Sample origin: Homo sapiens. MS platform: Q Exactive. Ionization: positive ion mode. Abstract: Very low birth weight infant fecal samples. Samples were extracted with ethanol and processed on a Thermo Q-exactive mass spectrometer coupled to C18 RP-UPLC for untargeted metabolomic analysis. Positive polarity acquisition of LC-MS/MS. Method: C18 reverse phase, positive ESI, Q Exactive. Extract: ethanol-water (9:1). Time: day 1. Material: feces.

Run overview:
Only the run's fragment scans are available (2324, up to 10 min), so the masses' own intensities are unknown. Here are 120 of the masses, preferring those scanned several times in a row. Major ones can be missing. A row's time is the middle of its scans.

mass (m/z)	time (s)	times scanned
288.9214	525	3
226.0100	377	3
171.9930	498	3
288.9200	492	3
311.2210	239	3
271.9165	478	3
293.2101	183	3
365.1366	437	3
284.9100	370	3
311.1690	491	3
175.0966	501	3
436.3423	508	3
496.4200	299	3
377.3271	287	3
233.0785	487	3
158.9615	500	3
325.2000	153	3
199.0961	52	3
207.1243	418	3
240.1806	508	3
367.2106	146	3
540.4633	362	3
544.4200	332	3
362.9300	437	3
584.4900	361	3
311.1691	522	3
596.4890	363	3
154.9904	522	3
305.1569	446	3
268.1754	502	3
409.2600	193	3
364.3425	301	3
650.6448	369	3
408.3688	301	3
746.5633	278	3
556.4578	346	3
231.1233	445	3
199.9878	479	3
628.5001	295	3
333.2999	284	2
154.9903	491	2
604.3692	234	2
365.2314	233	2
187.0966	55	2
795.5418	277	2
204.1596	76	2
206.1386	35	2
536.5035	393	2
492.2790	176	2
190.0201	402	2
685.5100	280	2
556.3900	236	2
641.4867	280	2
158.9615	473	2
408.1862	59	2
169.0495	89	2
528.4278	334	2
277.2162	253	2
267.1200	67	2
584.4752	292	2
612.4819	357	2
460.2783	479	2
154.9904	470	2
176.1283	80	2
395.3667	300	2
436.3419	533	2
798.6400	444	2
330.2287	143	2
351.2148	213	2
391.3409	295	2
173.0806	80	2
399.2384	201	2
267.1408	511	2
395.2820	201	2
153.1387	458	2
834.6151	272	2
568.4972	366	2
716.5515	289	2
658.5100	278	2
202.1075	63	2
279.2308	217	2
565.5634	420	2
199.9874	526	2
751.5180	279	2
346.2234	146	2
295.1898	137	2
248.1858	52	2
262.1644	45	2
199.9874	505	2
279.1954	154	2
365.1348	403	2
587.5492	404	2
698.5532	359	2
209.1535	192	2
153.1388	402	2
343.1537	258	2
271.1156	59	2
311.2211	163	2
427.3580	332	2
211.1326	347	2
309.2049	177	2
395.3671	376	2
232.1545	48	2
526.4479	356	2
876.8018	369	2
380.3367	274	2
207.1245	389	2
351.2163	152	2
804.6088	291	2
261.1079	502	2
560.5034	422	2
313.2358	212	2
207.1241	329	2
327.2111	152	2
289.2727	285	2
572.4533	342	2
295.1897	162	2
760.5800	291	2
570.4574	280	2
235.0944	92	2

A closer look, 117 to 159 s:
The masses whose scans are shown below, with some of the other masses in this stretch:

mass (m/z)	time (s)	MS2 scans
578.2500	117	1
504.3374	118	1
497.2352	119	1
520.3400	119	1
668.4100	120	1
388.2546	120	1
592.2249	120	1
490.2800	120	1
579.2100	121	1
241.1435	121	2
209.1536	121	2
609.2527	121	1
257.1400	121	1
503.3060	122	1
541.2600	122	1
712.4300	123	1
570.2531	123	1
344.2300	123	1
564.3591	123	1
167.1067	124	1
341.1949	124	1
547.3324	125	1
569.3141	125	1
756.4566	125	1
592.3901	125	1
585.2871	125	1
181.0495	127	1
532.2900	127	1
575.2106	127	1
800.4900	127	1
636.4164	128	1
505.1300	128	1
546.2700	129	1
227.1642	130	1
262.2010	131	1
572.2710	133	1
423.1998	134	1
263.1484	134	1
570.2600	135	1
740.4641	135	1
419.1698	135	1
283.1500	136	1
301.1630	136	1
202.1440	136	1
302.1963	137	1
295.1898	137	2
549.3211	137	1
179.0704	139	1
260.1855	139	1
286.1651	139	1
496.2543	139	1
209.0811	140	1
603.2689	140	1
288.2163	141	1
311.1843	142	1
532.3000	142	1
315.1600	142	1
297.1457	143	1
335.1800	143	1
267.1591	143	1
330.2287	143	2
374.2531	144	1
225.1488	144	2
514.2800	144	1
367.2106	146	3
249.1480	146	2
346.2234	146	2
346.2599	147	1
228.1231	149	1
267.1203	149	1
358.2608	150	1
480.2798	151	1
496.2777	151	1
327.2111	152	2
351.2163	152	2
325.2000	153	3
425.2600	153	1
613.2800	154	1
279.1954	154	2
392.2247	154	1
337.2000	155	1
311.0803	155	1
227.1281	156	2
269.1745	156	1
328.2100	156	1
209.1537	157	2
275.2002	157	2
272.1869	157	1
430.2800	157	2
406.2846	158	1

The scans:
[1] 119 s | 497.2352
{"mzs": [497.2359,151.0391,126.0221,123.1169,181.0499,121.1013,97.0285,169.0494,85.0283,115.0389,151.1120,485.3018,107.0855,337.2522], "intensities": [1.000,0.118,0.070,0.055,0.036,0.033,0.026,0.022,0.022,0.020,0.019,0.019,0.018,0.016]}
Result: [M+K]+ of C20H42O11, probably decaethylene glycol, OCCOCCOCCOCCOCCOCCOCCOCCOCCOCCO. Likely class: Organooxygen compounds. Another ion of the same compound would help confirm this.
Peak formulas, by exact mass: 497.2359: C20H42KO11+ precursor; 181.0499: C9H9O4+; 169.0494: C8H9O4+; 151.1120: C10H15O+; 151.0391: C8H7O3+; 123.1169: C9H15+; 115.0389: C5H7O3+; 107.0855: C8H11+; 97.0285: C5H5O2+; 85.0283: C4H5O2+

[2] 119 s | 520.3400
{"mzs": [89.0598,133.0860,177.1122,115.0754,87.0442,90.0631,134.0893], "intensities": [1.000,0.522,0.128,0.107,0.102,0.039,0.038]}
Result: Tentative formulas, best first: C26H51NO7P+, score 0.39. Low-mass fragments fit 89.0598 C4H9O2+, 87.0442 C4H7O2+. Often a marker: 89.0598 (polyethylene glycol unit); isomers are possible.

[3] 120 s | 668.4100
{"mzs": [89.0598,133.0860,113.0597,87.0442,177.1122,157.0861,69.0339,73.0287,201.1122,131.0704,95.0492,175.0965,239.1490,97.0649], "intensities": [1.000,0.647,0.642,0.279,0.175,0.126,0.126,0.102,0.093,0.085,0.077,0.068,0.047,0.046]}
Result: Low-mass fragments fit 89.0598 C4H9O2+, 87.0442 C4H7O2+, 73.0287 C3H5O2+, 69.0339 C4H5O+. Often a marker: 89.0598 (polyethylene glycol unit); isomers are possible.

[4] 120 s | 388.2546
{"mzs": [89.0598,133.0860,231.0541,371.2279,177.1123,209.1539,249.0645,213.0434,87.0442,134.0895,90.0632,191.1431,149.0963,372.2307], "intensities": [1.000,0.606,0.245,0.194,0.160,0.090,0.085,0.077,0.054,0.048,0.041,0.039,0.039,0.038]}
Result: [M+NH4]+ of C16H34O9; best candidate, uncertain: Octaethylene glycol, OCCOCCOCCOCCOCCOCCOCCOCCO.
Ranked candidates for C16H34O9 [M+NH4]+: Octaethylene glycol, OCCOCCOCCOCCOCCOCCOCCOCCO (62%); other (38%)
Peak formulas, by exact mass: 371.2279: C16H35O9+ loss of NH3; 209.1539: C13H21O2+; 177.1123: C8H17O4+; 133.0860: C6H13O3+; 89.0598: C4H9O2+; 87.0442: C4H7O2+

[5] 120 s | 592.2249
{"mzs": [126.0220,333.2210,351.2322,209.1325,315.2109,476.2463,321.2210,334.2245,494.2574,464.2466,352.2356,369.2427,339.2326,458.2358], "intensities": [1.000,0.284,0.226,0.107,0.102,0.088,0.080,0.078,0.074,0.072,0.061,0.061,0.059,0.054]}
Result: The ion is C26H42NO10S2+. A better scan would help confirm this.
Peak formulas, by exact mass: 494.2574: C26H40NO6S+ loss of H2O4S; 476.2463: C22H38NO10+ loss of C4H4S2; 369.2427: C24H33O3+; 351.2322: C24H31O2+; 339.2326: C23H31O2+; 333.2210: C24H29O+; 321.2210: C23H29O+; 315.2109: C24H27+; 209.1325: C16H17+; 126.0220: C2H8NO3S+

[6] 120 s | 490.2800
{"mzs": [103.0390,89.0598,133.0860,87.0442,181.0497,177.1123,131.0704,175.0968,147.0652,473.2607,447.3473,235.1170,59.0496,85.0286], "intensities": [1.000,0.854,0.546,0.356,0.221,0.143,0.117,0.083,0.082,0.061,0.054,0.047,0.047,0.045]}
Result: Tentative formulas, best first: C27H40NO7+, score 0.46. Low-mass fragments fit 103.0390 C4H7O3+, 89.0598 C4H9O2+, 87.0442 C4H7O2+. Often a marker: 89.0598 (polyethylene glycol unit); isomers are possible.

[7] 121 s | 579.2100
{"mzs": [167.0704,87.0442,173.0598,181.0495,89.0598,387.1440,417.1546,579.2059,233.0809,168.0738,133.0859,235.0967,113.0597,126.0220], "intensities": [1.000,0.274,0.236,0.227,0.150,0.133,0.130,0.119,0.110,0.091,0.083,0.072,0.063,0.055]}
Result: Best ion formula, uncertain: C28H35O13+.
Peak formulas, by exact mass: 579.2059: C28H35O13+ precursor; 417.1546: C22H25O8+ loss of C6H10O5; 387.1440: C21H23O7+ loss of C7H12O6; 235.0967: C13H15O4+; 233.0809: C13H13O4+; 181.0495: C9H9O4+; 173.0598: C11H9O2+; 167.0704: C9H11O3+; 133.0859: C6H13O3+; 113.0597: C6H9O2+; 89.0598: C4H9O2+; 87.0442: C4H7O2+

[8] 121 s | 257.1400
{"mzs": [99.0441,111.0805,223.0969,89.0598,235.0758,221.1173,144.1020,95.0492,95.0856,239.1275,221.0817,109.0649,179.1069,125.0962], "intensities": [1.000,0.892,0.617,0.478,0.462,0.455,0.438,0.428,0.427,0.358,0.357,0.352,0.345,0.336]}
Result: Low-mass fragments fit 95.0856 C7H11+, 89.0598 C4H9O2+. Often a marker: 89.0598 (polyethylene glycol unit); isomers are possible.

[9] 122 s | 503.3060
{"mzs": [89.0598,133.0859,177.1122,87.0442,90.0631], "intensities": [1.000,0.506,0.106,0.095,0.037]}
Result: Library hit: undecaethylene glycol; C22H46O12; [M+H]+; O(CCO)CCOCCOCCOCCOCCOCCOCCOCCOCCOCCO.
Peak formulas, by exact mass: 177.1122: C8H17O4+ from *CCOCCOCCOCCO; 133.0859: C6H13O3+ from *CCOCCOCCO; 89.0598: C4H9O2+ from *CCOCCO; 87.0442: C4H7O2+

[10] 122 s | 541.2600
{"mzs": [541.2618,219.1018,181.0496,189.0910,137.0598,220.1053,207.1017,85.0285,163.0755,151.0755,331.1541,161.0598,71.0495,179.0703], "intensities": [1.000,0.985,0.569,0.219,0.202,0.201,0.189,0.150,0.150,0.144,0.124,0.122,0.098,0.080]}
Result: Appears at about the same time as scan 9, and the two masses fit one molecule, C22H46O12, as [M+H]+ there and [M+K]+ here. [M+K]+ of C22H46O12; best candidate, uncertain: undecaethylene glycol, OCCOCCOCCOCCOCCOCCOCCOCCOCCOCCOCCO. Another ion of the same compound would help confirm this.
Peak formulas, by exact mass: 541.2618: C22H46KO12+ precursor; 219.1018: C13H15O3+; 207.1017: C12H15O3+; 189.0910: C12H13O2+; 181.0496: C9H9O4+; 179.0703: C10H11O3+; 163.0755: C10H11O2+; 161.0598: C10H9O2+; 151.0755: C9H11O2+; 137.0598: C8H9O2+; 85.0285: C4H5O2+; 71.0495: C4H7O+

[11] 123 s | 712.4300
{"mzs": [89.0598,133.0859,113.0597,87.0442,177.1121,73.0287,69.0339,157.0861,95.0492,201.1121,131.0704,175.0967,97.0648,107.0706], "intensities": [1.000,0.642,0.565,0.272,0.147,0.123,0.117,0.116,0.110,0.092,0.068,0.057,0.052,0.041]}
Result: Low-mass fragments fit 89.0598 C4H9O2+, 87.0442 C4H7O2+, 73.0287 C3H5O2+, 69.0339 C4H5O+. Often a marker: 89.0598 (polyethylene glycol unit); isomers are possible.

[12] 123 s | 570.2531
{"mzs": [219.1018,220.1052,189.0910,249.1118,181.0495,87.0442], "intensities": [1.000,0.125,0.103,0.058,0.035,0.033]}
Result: Tentatively 5'-Methoxyisolariciresinol 3alpha-O-beta-glucopyranoside, COc1cc2c(cc1O)C(c1cc(OC)c(O)c(OC)c1)C(COC1OC(CO)C(O)C(O)C1O)C(CO)C2 or a related isomer (C27H36O12, [M+NH4]+).
Ranked candidates for C27H36O12 [M+NH4]+: 5'-Methoxyisolariciresinol 3alpha-O-beta-glucopyranoside, COc1cc2c(cc1O)C(c1cc(OC)c(O)c(OC)c1)C(COC1OC(CO)C(O)C(O)C1O)C(CO)C2 (10%); other (90%)
Peak formulas, by exact mass: 249.1118: C14H17O4+; 219.1018: C13H15O3+; 189.0910: C12H13O2+

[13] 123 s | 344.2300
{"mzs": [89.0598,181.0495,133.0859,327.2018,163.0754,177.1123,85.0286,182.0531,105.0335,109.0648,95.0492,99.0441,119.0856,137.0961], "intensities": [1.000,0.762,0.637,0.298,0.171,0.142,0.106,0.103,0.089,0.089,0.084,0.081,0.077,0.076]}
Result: [M+NH4]+ of C14H30O8; best candidate, uncertain: heptaethylene glycol, OCCOCCOCCOCCOCCOCCOCCO.
Ranked candidates for C14H30O8 [M+NH4]+: heptaethylene glycol, OCCOCCOCCOCCOCCOCCOCCO (63%); other (37%)
Peak formulas, by exact mass: 327.2018: C14H31O8+ loss of NH3; 177.1123: C8H17O4+; 163.0754: C10H11O2+; 137.0961: C9H13O+; 133.0859: C6H13O3+; 119.0856: C9H11+; 109.0648: C7H9O+; 105.0335: C7H5O+; 99.0441: C5H7O2+; 95.0492: C6H7O+; 89.0598: C4H9O2+; 85.0286: C4H5O2+

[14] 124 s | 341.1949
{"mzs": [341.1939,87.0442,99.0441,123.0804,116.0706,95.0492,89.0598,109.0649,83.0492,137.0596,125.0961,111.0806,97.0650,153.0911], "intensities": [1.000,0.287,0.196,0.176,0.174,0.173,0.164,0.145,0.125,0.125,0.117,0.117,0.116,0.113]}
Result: The ion is C18H29O6+. A better scan would help confirm this.
Peak formulas, by exact mass: 341.1939: C18H29O6+ precursor; 153.0911: C9H13O2+ loss of C9H16O4; 137.0596: C8H9O2+; 125.0961: C8H13O+; 123.0804: C8H11O+; 111.0806: C7H11O+; 109.0649: C7H9O+; 99.0441: C5H7O2+; 97.0650: C6H9O+; 95.0492: C6H7O+; 89.0598: C4H9O2+; 87.0442: C4H7O2+; 83.0492: C5H7O+

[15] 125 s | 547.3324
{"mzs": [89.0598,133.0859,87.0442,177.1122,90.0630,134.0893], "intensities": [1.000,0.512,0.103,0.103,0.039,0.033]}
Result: [M+H]+ of C24H50O13, probably dodecaethylene glycol, OCCOCCOCCOCCOCCOCCOCCOCCOCCOCCOCCOCCO. Likely class: Organooxygen compounds.
Ranked candidates for C24H50O13 [M+H]+: dodecaethylene glycol, OCCOCCOCCOCCOCCOCCOCCOCCOCCOCCOCCOCCO (84%); other (16%)
Peak formulas, by exact mass: 177.1122: C8H17O4+ from *CCOCCOCCOCCO; 133.0859: C6H13O3+ from *CCOCCOCCO; 89.0598: C4H9O2+ from *CCOCCO; 87.0442: C4H7O2+

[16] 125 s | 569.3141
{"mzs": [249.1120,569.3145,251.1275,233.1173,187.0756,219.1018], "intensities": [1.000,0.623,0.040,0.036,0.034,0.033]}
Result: Elutes with scan 15, and together they fit one molecule, C24H50O13, as [M+H]+ there and [M+Na]+ here. [M+Na]+ of C24H50O13, probably dodecaethylene glycol, OCCOCCOCCOCCOCCOCCOCCOCCOCCOCCOCCOCCO. Likely class: Organooxygen compounds. Another ion of the same compound would help confirm this.
Peak formulas, by exact mass: 569.3145: C24H50NaO13+ precursor; 249.1120: C14H17O4+

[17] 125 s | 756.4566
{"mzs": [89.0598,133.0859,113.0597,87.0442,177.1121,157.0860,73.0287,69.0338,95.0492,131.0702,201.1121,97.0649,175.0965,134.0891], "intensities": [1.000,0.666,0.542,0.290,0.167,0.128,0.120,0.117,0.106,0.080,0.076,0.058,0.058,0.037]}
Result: Low-mass fragments fit 89.0598 C4H9O2+, 87.0442 C4H7O2+, 73.0287 C3H5O2+, 69.0338 C4H5O+. Often a marker: 89.0598 (polyethylene glycol unit); isomers are possible.

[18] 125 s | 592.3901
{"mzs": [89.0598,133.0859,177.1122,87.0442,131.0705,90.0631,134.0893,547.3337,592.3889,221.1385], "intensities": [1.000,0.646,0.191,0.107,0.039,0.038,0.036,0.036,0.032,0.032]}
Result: Likely formula C26H54O13 ([M+NH4]+, ion C26H58NO13+).
Ranked candidates for C26H54O13 [M+NH4]+: CCOCCOCCOCCOCCOCCOCCOCCOCCOCCOCCOCCOCCO (43%); OCCOCCOCCOCCOCCOCCCCOCCOCCOCCOCCOCCOCCO (5%); other (52%)
Peak formulas, by exact mass: 592.3889: C26H58NO13+ precursor; 177.1122: C8H17O4+; 133.0859: C6H13O3+; 89.0598: C4H9O2+; 87.0442: C4H7O2+

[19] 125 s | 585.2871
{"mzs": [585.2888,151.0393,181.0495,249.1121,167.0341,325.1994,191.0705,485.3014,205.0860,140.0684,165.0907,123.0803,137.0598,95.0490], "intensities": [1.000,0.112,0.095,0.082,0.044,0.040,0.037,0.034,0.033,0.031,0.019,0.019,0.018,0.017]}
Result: Elutes with scan 15, and together they fit one molecule, C24H50O13, as [M+H]+ there and [M+K]+ here. Going by this scan only: Unassigned.

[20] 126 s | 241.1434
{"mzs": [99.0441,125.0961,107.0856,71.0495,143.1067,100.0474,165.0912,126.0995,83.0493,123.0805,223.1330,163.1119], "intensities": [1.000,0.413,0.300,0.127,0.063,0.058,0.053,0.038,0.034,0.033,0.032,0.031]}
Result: Likely formula C13H20O4 ([M+H]+, ion C13H21O4+).
Ranked candidates for C13H20O4 [M+H]+: 6,6-dimethylundecane-2,5,7,10-tetrone, CC(=O)CCC(=O)C(C)(C)C(=O)CCC(C)=O (in silico) (13%); tridecane-2,5,9,12-tetrone, CC(=O)CCC(=O)CCCC(=O)CCC(C)=O (8%); CC12CCC3(OO1)C(C)(C)CCC(=O)C3(C)O2 (3%); other (76%)
Peak formulas, by exact mass: 165.0912: C10H13O2+ loss of C3H8O2; 143.1067: C8H15O2+ loss of C5H6O2; 125.0961: C8H13O+ loss of C5H8O3; 107.0856: C8H11+ loss of C5H10O4; 99.0441: C5H7O2+ loss of C8H14O2; 71.0495: C4H7O+ loss of C9H14O3

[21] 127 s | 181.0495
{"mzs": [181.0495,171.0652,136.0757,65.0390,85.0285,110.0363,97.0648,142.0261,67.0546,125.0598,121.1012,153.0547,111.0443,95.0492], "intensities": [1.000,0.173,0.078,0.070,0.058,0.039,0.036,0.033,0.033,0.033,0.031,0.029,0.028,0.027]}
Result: [M+H-H2O]+ of C9H10O5; best candidate, uncertain: Syringic acid, COc1cc(C(=O)O)cc(OC)c1O.
Ranked candidates for C9H10O5 [M+H-H2O]+: Syringic acid, COc1cc(C(=O)O)cc(OC)c1O (57%); 3-Hydroxy-4,5-dimethoxybenzoic acid, COc1cc(C(=O)O)cc(O)c1OC (5%); other (38%)
Peak formulas, by exact mass: 181.0495: C9H9O4+ precursor; 153.0547: C8H9O3+ loss of CO; 142.0261: C6H6O4+•; 125.0598: C7H9O2+ loss of C2O2; 111.0443: C6H7O2+ loss of C3H2O2; 110.0363: C6H6O2+•; 97.0648: C6H9O+ loss of C3O3; 95.0492: C6H7O+ loss of C3H2O3; 85.0285: C4H5O2+ loss of C5H4O2; 67.0546: C5H7+ loss of C4H2O4; 65.0390: C5H5+ loss of C4H4O4

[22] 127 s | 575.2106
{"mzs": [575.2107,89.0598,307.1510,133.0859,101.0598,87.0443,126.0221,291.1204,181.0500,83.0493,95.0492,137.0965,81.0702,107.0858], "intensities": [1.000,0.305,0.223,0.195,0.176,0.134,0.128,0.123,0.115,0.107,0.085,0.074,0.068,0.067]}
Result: Comes out with scan 12, and the two masses fit one molecule, C27H36O12, as [M+NH4]+ there and [M+Na]+ here. From this scan alone: Tentatively Lyoniside, COc1cc(C2c3c(cc(OC)c(O)c3OC)CC(CO)C2COC2OCC(O)C(O)C2O)cc(OC)c1O or a related isomer (C27H36O12, [M+Na]+). A better scan would help confirm this.
Ranked candidates for C27H36O12 [M+Na]+: Lyoniside, COc1cc(C2c3c(cc(OC)c(O)c3OC)CC(CO)C2COC2OCC(O)C(O)C2O)cc(OC)c1O (15%); COc1cc(C2c3c(cc(OC)c(OC4OCC(O)C(O)C4O)c3OC)CC(CO)C2CO)cc(OC)c1O (4%); other (81%)
Peak formulas, by exact mass: 575.2107: C27H36NaO12+ precursor; 307.1510: C15H24NaO5+; 291.1204: C14H20NaO5+; 181.0500: C9H9O4+; 137.0965: C9H13O+; 133.0859: C6H13O3+; 107.0858: C8H11+; 101.0598: C5H9O2+; 95.0492: C6H7O+; 89.0598: C4H9O2+; 87.0443: C4H7O2+; 83.0493: C5H7O+; 81.0702: C6H9+

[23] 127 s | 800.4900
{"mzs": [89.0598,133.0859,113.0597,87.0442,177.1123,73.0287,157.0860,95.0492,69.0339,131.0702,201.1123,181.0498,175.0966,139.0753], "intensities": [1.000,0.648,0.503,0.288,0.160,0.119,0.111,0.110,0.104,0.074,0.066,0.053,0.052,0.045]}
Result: Low-mass fragments fit 89.0598 C4H9O2+, 87.0442 C4H7O2+, 73.0287 C3H5O2+, 69.0339 C4H5O+. Often a marker: 89.0598 (polyethylene glycol unit); isomers are possible.

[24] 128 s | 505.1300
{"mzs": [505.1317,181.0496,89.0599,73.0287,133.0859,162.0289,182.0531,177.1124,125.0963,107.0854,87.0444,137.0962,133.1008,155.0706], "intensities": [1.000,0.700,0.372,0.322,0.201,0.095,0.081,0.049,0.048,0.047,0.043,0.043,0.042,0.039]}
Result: Tentatively 4-Hydroxy-2-methoxyphenol 1-O-(6-O-syringoyl)glucoside, COc1cc(O)ccc1OC1OC(COC(=O)c2cc(OC)c(O)c(OC)c2)C(O)C(O)C1O or a related isomer (C22H26O12, [M+Na]+).
Ranked candidates for C22H26O12 [M+Na]+: 4-Hydroxy-2-methoxyphenol 1-O-(6-O-syringoyl)glucoside, COc1cc(O)ccc1OC1OC(COC(=O)c2cc(OC)c(O)c(OC)c2)C(O)C(O)C1O (17%); COc1cc(OC2OC(COC(=O)c3cc(OC)c(O)c(OC)c3)C(O)C(O)C2O)ccc1O (12%); other (71%)
Peak formulas, by exact mass: 505.1317: C22H26NaO12+ precursor; 181.0496: C9H9O4+; 177.1124: C8H17O4+; 162.0289: C7H7NaO3+•; 155.0706: C8H11O3+; 137.0962: C9H13O+; 133.1008: C10H13+; 133.0859: C6H13O3+; 125.0963: C8H13O+; 107.0854: C8H11+; 89.0599: C4H9O2+; 87.0444: C4H7O2+; 73.0287: C3H5O2+

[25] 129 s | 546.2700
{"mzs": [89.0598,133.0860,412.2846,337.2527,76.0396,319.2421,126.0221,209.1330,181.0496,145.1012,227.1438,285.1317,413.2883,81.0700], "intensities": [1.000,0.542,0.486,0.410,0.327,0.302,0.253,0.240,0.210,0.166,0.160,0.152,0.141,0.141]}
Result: Tentatively CC(CCC(=O)NCC(=O)O)C1CCC2C3C(O)CC4CC(OS(=O)(=O)O)CCC4(C)C3CC(O)C12C or a related isomer (C26H43NO9S, [M+H]+).
Ranked candidates for C26H43NO9S [M+H]+: CC(CCC(=O)NCC(=O)O)C1CCC2C3C(O)CC4CC(OS(=O)(=O)O)CCC4(C)C3CC(O)C12C (6%); CC(CCC(=O)NCC(=O)O)C1CCC2C3C(OS(=O)(=O)O)CC4CC(O)CCC4(C)C3CC(O)C12C (4%); other (90%)
Peak formulas, by exact mass: 412.2846: C23H40O6+•; 337.2527: C24H33O+; 319.2421: C24H31+; 227.1438: C16H19O+; 209.1330: C16H17+; 181.0496: C9H9O4+; 145.1012: C11H13+; 133.0860: C6H13O3+; 126.0221: C2H8NO3S+; 89.0598: C4H9O2+; 81.0700: C6H9+; 76.0396: C2H6NO2+

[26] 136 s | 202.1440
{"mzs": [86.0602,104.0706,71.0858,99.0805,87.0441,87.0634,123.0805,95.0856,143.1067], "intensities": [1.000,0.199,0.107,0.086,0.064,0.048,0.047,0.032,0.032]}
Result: Putatively GABA-C6:0 (C10H19NO3, [M+H]+): CCCCCC(=O)NCCCC(=O)O.
Peak formulas, by exact mass: 104.0706: C4H10NO2+ from *NCCCC(=O)O; 99.0805: C6H11O+ from *C(=O)CCCCC; 87.0441: C4H7O2+ from *CCCC(=O)O; 86.0602: C4H8NO+ loss of C6H12O2

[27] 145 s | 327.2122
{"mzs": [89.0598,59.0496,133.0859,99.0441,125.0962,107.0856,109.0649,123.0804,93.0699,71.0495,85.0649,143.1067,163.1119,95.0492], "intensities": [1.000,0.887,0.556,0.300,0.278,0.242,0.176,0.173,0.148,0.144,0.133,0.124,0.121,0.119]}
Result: Low-mass fragments fit 107.0856 C8H11+, 93.0699 C7H9+, 89.0598 C4H9O2+, 71.0495 C4H7O+, 59.0496 C3H7O+. Often a marker: 89.0598 (polyethylene glycol unit); isomers are possible.

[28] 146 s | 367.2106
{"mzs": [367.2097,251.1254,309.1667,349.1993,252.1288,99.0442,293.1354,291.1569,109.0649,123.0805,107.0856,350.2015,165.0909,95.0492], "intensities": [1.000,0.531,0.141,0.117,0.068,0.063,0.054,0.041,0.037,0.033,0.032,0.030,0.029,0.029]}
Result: Likely formula C18H32O6 ([M+Na]+, ion C18H32NaO6+). Another ion of the same compound would help confirm this.
Peak formulas, by exact mass: 367.2097: C18H32NaO6+ precursor; 349.1993: C18H30NaO5+ loss of H2O; 309.1667: C15H26NaO5+ loss of C3H6O; 293.1354: C14H22NaO5+ loss of C4H10O; 291.1569: C15H24NaO4+ loss of C3H8O2; 251.1254: C12H20NaO4+ loss of C6H12O2; 165.0909: C10H13O2+; 123.0805: C8H11O+; 109.0649: C7H9O+; 107.0856: C8H11+; 99.0442: C5H7O2+; 95.0492: C6H7O+

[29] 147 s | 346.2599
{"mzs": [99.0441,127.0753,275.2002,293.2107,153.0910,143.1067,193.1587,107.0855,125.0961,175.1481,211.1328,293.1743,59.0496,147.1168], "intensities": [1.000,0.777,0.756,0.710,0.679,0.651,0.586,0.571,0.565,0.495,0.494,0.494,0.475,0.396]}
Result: Likely formula C18H32O5 ([M+NH4]+, ion C18H36NO5+).
Peak formulas, by exact mass: 293.2107: C18H29O3+ loss of 2 H2O + NH3; 275.2002: C18H27O2+; 175.1481: C13H19+; 153.0910: C9H13O2+; 147.1168: C11H15+; 143.1067: C8H15O2+; 127.0753: C7H11O2+; 125.0961: C8H13O+; 107.0855: C8H11+; 99.0441: C5H7O2+; 59.0496: C3H7O+

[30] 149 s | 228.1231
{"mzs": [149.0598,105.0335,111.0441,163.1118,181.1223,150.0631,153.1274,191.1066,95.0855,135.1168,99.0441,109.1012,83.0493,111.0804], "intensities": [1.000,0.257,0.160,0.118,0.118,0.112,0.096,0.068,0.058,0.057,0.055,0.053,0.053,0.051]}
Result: Likely formula C11H14O4 ([M+NH4]+, ion C11H18NO4+). Likely class: Benzene and substituted derivatives.
Ranked candidates for C11H14O4 [M+NH4]+: 2-(2-Hydroxyethoxy)ethyl benzoate, O=C(OCCOCCO)c1ccccc1 (44%); other (56%)
Peak formulas, by exact mass: 153.1274: C10H17O+ loss of CHNO3; 149.0598: C9H9O2+; 135.1168: C10H15+ loss of CH3NO4; 111.0804: C7H11O+ loss of C4H7NO3; 111.0441: C6H7O2+ loss of C5H11NO2; 109.1012: C8H13+ loss of C3H5NO4; 105.0335: C7H5O+; 99.0441: C5H7O2+ loss of C6H11NO2; 95.0855: C7H11+ loss of C4H7NO4; 83.0493: C5H7O+ loss of C6H11NO3

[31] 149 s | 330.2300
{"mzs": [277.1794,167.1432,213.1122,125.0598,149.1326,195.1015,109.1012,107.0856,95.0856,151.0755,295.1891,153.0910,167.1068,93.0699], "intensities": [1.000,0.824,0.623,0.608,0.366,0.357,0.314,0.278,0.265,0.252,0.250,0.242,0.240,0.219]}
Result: Likely formula C17H28O5 ([M+NH4]+, ion C17H32NO5+).
Peak formulas, by exact mass: 295.1891: C17H27O4+ loss of H2O + NH3; 277.1794: C17H25O3+ loss of 2 H2O + NH3; 213.1122: C11H17O4+ loss of C6H15NO; 167.1432: C11H19O+ loss of C6H13NO4; 167.1068: C10H15O2+ loss of C7H17NO3; 153.0910: C9H13O2+ loss of C8H19NO3; 151.0755: C9H11O2+; 149.1326: C11H17+ loss of C6H15NO5; 125.0598: C7H9O2+; 109.1012: C8H13+; 107.0856: C8H11+; 95.0856: C7H11+; 93.0699: C7H9+

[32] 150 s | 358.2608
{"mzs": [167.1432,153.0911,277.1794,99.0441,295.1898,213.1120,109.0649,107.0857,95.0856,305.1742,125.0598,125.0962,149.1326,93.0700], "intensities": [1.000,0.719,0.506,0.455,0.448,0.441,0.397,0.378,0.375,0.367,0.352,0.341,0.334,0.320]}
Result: Likely formula C19H32O5 ([M+NH4]+, ion C19H36NO5+).
Peak formulas, by exact mass: 295.1898: C17H27O4+; 277.1794: C17H25O3+; 213.1120: C11H17O4+ loss of C8H19NO; 167.1432: C11H19O+ loss of C8H17NO4; 153.0911: C9H13O2+; 149.1326: C11H17+; 125.0962: C8H13O+; 125.0598: C7H9O2+; 109.0649: C7H9O+; 107.0857: C8H11+; 99.0441: C5H7O2+; 95.0856: C7H11+; 93.0700: C7H9+

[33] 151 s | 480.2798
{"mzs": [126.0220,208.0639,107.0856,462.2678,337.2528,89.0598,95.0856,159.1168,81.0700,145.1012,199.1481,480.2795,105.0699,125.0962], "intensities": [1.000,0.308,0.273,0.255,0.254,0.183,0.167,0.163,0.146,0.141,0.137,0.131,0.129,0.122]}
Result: Best ion formula, uncertain: C26H42NO5S+.
Peak formulas, by exact mass: 480.2795: C26H42NO5S+ precursor; 462.2678: C26H40NO4S+ loss of H2O; 337.2528: C24H33O+; 208.0639: C7H14NO4S+; 199.1481: C15H19+; 159.1168: C12H15+; 145.1012: C11H13+; 126.0220: C2H8NO3S+; 125.0962: C8H13O+; 107.0856: C8H11+; 105.0699: C8H9+; 95.0856: C7H11+; 81.0700: C6H9+

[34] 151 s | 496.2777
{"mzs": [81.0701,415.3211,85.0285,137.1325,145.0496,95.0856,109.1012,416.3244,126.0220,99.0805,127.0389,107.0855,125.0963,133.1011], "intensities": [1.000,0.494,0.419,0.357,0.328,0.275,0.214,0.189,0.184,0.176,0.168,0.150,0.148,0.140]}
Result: Low-mass fragments fit 137.1325 C10H17+, 133.1011 C10H13+, 109.1012 C8H13+, 107.0855 C8H11+, 95.0856 C7H11+, 85.0285 C4H5O2+, 81.0701 C6H9+.

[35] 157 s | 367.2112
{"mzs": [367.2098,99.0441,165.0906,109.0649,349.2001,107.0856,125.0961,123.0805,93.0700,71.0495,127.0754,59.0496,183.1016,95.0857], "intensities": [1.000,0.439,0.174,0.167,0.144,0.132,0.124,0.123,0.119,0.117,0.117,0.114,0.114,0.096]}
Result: The ion is C20H31O6+. A better scan would help confirm this.
Peak formulas, by exact mass: 367.2098: C20H31O6+ precursor; 349.2001: C20H29O5+ loss of H2O; 183.1016: C10H15O3+ loss of C10H16O3; 165.0906: C10H13O2+; 127.0754: C7H11O2+; 125.0961: C8H13O+; 123.0805: C8H11O+; 109.0649: C7H9O+; 107.0856: C8H11+; 99.0441: C5H7O2+; 95.0857: C7H11+; 93.0700: C7H9+; 71.0495: C4H7O+; 59.0496: C3H7O+

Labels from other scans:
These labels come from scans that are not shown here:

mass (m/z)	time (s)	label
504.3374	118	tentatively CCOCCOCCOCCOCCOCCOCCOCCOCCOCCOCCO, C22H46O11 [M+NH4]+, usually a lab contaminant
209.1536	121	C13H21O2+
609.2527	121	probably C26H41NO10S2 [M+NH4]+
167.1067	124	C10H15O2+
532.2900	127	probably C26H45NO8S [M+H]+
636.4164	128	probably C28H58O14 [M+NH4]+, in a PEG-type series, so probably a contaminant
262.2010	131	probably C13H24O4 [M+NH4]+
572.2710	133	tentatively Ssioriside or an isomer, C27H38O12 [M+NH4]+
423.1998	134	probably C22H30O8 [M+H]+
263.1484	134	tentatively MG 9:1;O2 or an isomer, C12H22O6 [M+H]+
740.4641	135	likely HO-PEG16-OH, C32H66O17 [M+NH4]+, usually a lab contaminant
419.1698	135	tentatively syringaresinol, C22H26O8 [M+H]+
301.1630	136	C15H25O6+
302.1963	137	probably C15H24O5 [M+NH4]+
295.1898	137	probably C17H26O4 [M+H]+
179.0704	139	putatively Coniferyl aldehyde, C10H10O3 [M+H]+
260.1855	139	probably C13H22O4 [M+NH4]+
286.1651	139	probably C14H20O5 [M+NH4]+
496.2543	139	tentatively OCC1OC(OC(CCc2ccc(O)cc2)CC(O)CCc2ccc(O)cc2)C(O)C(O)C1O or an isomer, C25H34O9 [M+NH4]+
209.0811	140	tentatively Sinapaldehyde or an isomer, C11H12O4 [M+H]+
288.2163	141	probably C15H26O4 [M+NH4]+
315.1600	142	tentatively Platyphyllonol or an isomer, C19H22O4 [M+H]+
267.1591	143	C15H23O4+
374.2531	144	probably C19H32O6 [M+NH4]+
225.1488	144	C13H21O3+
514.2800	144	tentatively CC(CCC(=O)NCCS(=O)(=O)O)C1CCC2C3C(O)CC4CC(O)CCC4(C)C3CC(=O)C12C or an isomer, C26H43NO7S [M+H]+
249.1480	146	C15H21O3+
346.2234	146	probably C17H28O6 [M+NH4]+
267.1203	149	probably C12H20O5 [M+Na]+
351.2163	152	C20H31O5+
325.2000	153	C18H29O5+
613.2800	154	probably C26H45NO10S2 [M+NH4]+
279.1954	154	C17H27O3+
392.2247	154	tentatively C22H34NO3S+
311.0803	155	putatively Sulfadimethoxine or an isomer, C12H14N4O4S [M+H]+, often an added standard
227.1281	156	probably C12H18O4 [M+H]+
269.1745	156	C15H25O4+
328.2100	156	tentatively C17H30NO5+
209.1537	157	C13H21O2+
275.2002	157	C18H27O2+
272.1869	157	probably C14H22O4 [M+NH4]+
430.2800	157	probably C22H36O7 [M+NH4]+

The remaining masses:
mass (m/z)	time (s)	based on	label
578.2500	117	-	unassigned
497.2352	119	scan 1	likely decaethylene glycol, C20H42O11 [M+K]+, usually a lab contaminant
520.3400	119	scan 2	unassigned
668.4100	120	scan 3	unassigned
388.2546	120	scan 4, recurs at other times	tentatively Octaethylene glycol, C16H34O9 [M+NH4]+, usually a lab contaminant (perhaps background, or a peak's tail)
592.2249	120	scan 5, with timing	probably [M+H]+ of the molecule that gives 609.2527 (C26H41NO10S2)
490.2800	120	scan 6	unassigned
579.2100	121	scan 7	tentatively C28H35O13+
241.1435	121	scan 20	probably C13H20O4 [M+H]+
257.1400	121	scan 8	unassigned
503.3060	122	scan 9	putatively undecaethylene glycol, C22H46O12 [M+H]+, usually a lab contaminant
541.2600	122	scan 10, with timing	probably [M+K]+ of the molecule that gives 503.3060 (putatively undecaethylene glycol), usually a lab contaminant
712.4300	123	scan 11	unassigned
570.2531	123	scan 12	tentatively 5'-Methoxyisolariciresinol 3alpha-O-beta-glucopyranoside or an isomer, C27H36O12 [M+NH4]+
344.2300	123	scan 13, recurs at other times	tentatively heptaethylene glycol, C14H30O8 [M+NH4]+, usually a lab contaminant (perhaps background, or a peak's tail)
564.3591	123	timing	probably [M+NH4]+ of the molecule that gives 547.3324 (likely dodecaethylene glycol), usually a lab contaminant
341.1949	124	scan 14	probably C18H29O6+
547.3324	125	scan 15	likely dodecaethylene glycol, C24H50O13 [M+H]+, usually a lab contaminant
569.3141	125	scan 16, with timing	probably [M+Na]+ of the molecule that gives 547.3324 (likely dodecaethylene glycol), usually a lab contaminant
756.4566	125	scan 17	unassigned
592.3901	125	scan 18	probably C26H54O13 [M+NH4]+, in a PEG-type series, so probably a contaminant
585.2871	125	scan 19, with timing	probably [M+K]+ of the molecule that gives 547.3324 (likely dodecaethylene glycol), usually a lab contaminant
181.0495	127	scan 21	tentatively Syringic acid, C9H10O5 [M+H-H2O]+
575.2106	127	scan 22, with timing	tentatively Lyoniside or an isomer, C27H36O12 [M+Na]+, though it may just be [M+Na]+ of the molecule that gives 570.2531 (C27H36O12)
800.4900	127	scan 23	unassigned
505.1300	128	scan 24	tentatively 4-Hydroxy-2-methoxyphenol 1-O-(6-O-syringoyl)glucoside or an isomer, C22H26O12 [M+Na]+
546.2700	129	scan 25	tentatively CC(CCC(=O)NCC(=O)O)C1CCC2C3C(O)CC4CC(OS(=O)(=O)O)CCC4(C)C3CC(O)C12C or an isomer, C26H43NO9S [M+H]+
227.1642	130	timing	probably [M+H-H2O]+ of the molecule that gives 262.2010 (C13H24O4)
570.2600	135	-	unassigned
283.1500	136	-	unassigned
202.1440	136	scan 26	putatively GABA-C6:0, C10H19NO3 [M+H]+
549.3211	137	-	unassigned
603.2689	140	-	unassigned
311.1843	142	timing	probably [M+H-H2O]+ of the molecule that gives 346.2234 (C17H28O6)
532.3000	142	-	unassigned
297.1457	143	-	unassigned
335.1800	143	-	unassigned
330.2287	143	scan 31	probably C17H28O5 [M+NH4]+
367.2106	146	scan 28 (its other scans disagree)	probably C18H32O6 [M+Na]+
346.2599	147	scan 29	probably C18H32O5 [M+NH4]+
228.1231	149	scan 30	probably C11H14O4 [M+NH4]+
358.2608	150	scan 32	probably C19H32O5 [M+NH4]+
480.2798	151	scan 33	tentatively C26H42NO5S+
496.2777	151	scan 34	unassigned
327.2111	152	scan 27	unassigned
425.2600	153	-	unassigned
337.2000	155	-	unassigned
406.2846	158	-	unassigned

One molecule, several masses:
- At 121 s, 2 masses probably come from one molecule, C26H41NO10S2: 609.2527 [M+NH4]+ and 592.2249 [M+H]+.
- At 122 s, 2 masses probably come from one molecule, putatively undecaethylene glycol (C22H46O12), usually a lab contaminant: 503.3060 [M+H]+ and 541.2600 [M+K]+.
- At 125 s, 4 masses probably come from one molecule, likely dodecaethylene glycol (C24H50O13), usually a lab contaminant: 547.3324 [M+H]+, 569.3141 [M+Na]+, 564.3591 [M+NH4]+ and 585.2871 [M+K]+.
- At 131 s, 2 masses probably come from one molecule, C13H24O4: 262.2010 [M+NH4]+ and 227.1642 [M+H-H2O]+.
- At 146 s, 2 masses probably come from one molecule, C17H28O6: 346.2234 [M+NH4]+ and 311.1843 [M+H-H2O]+.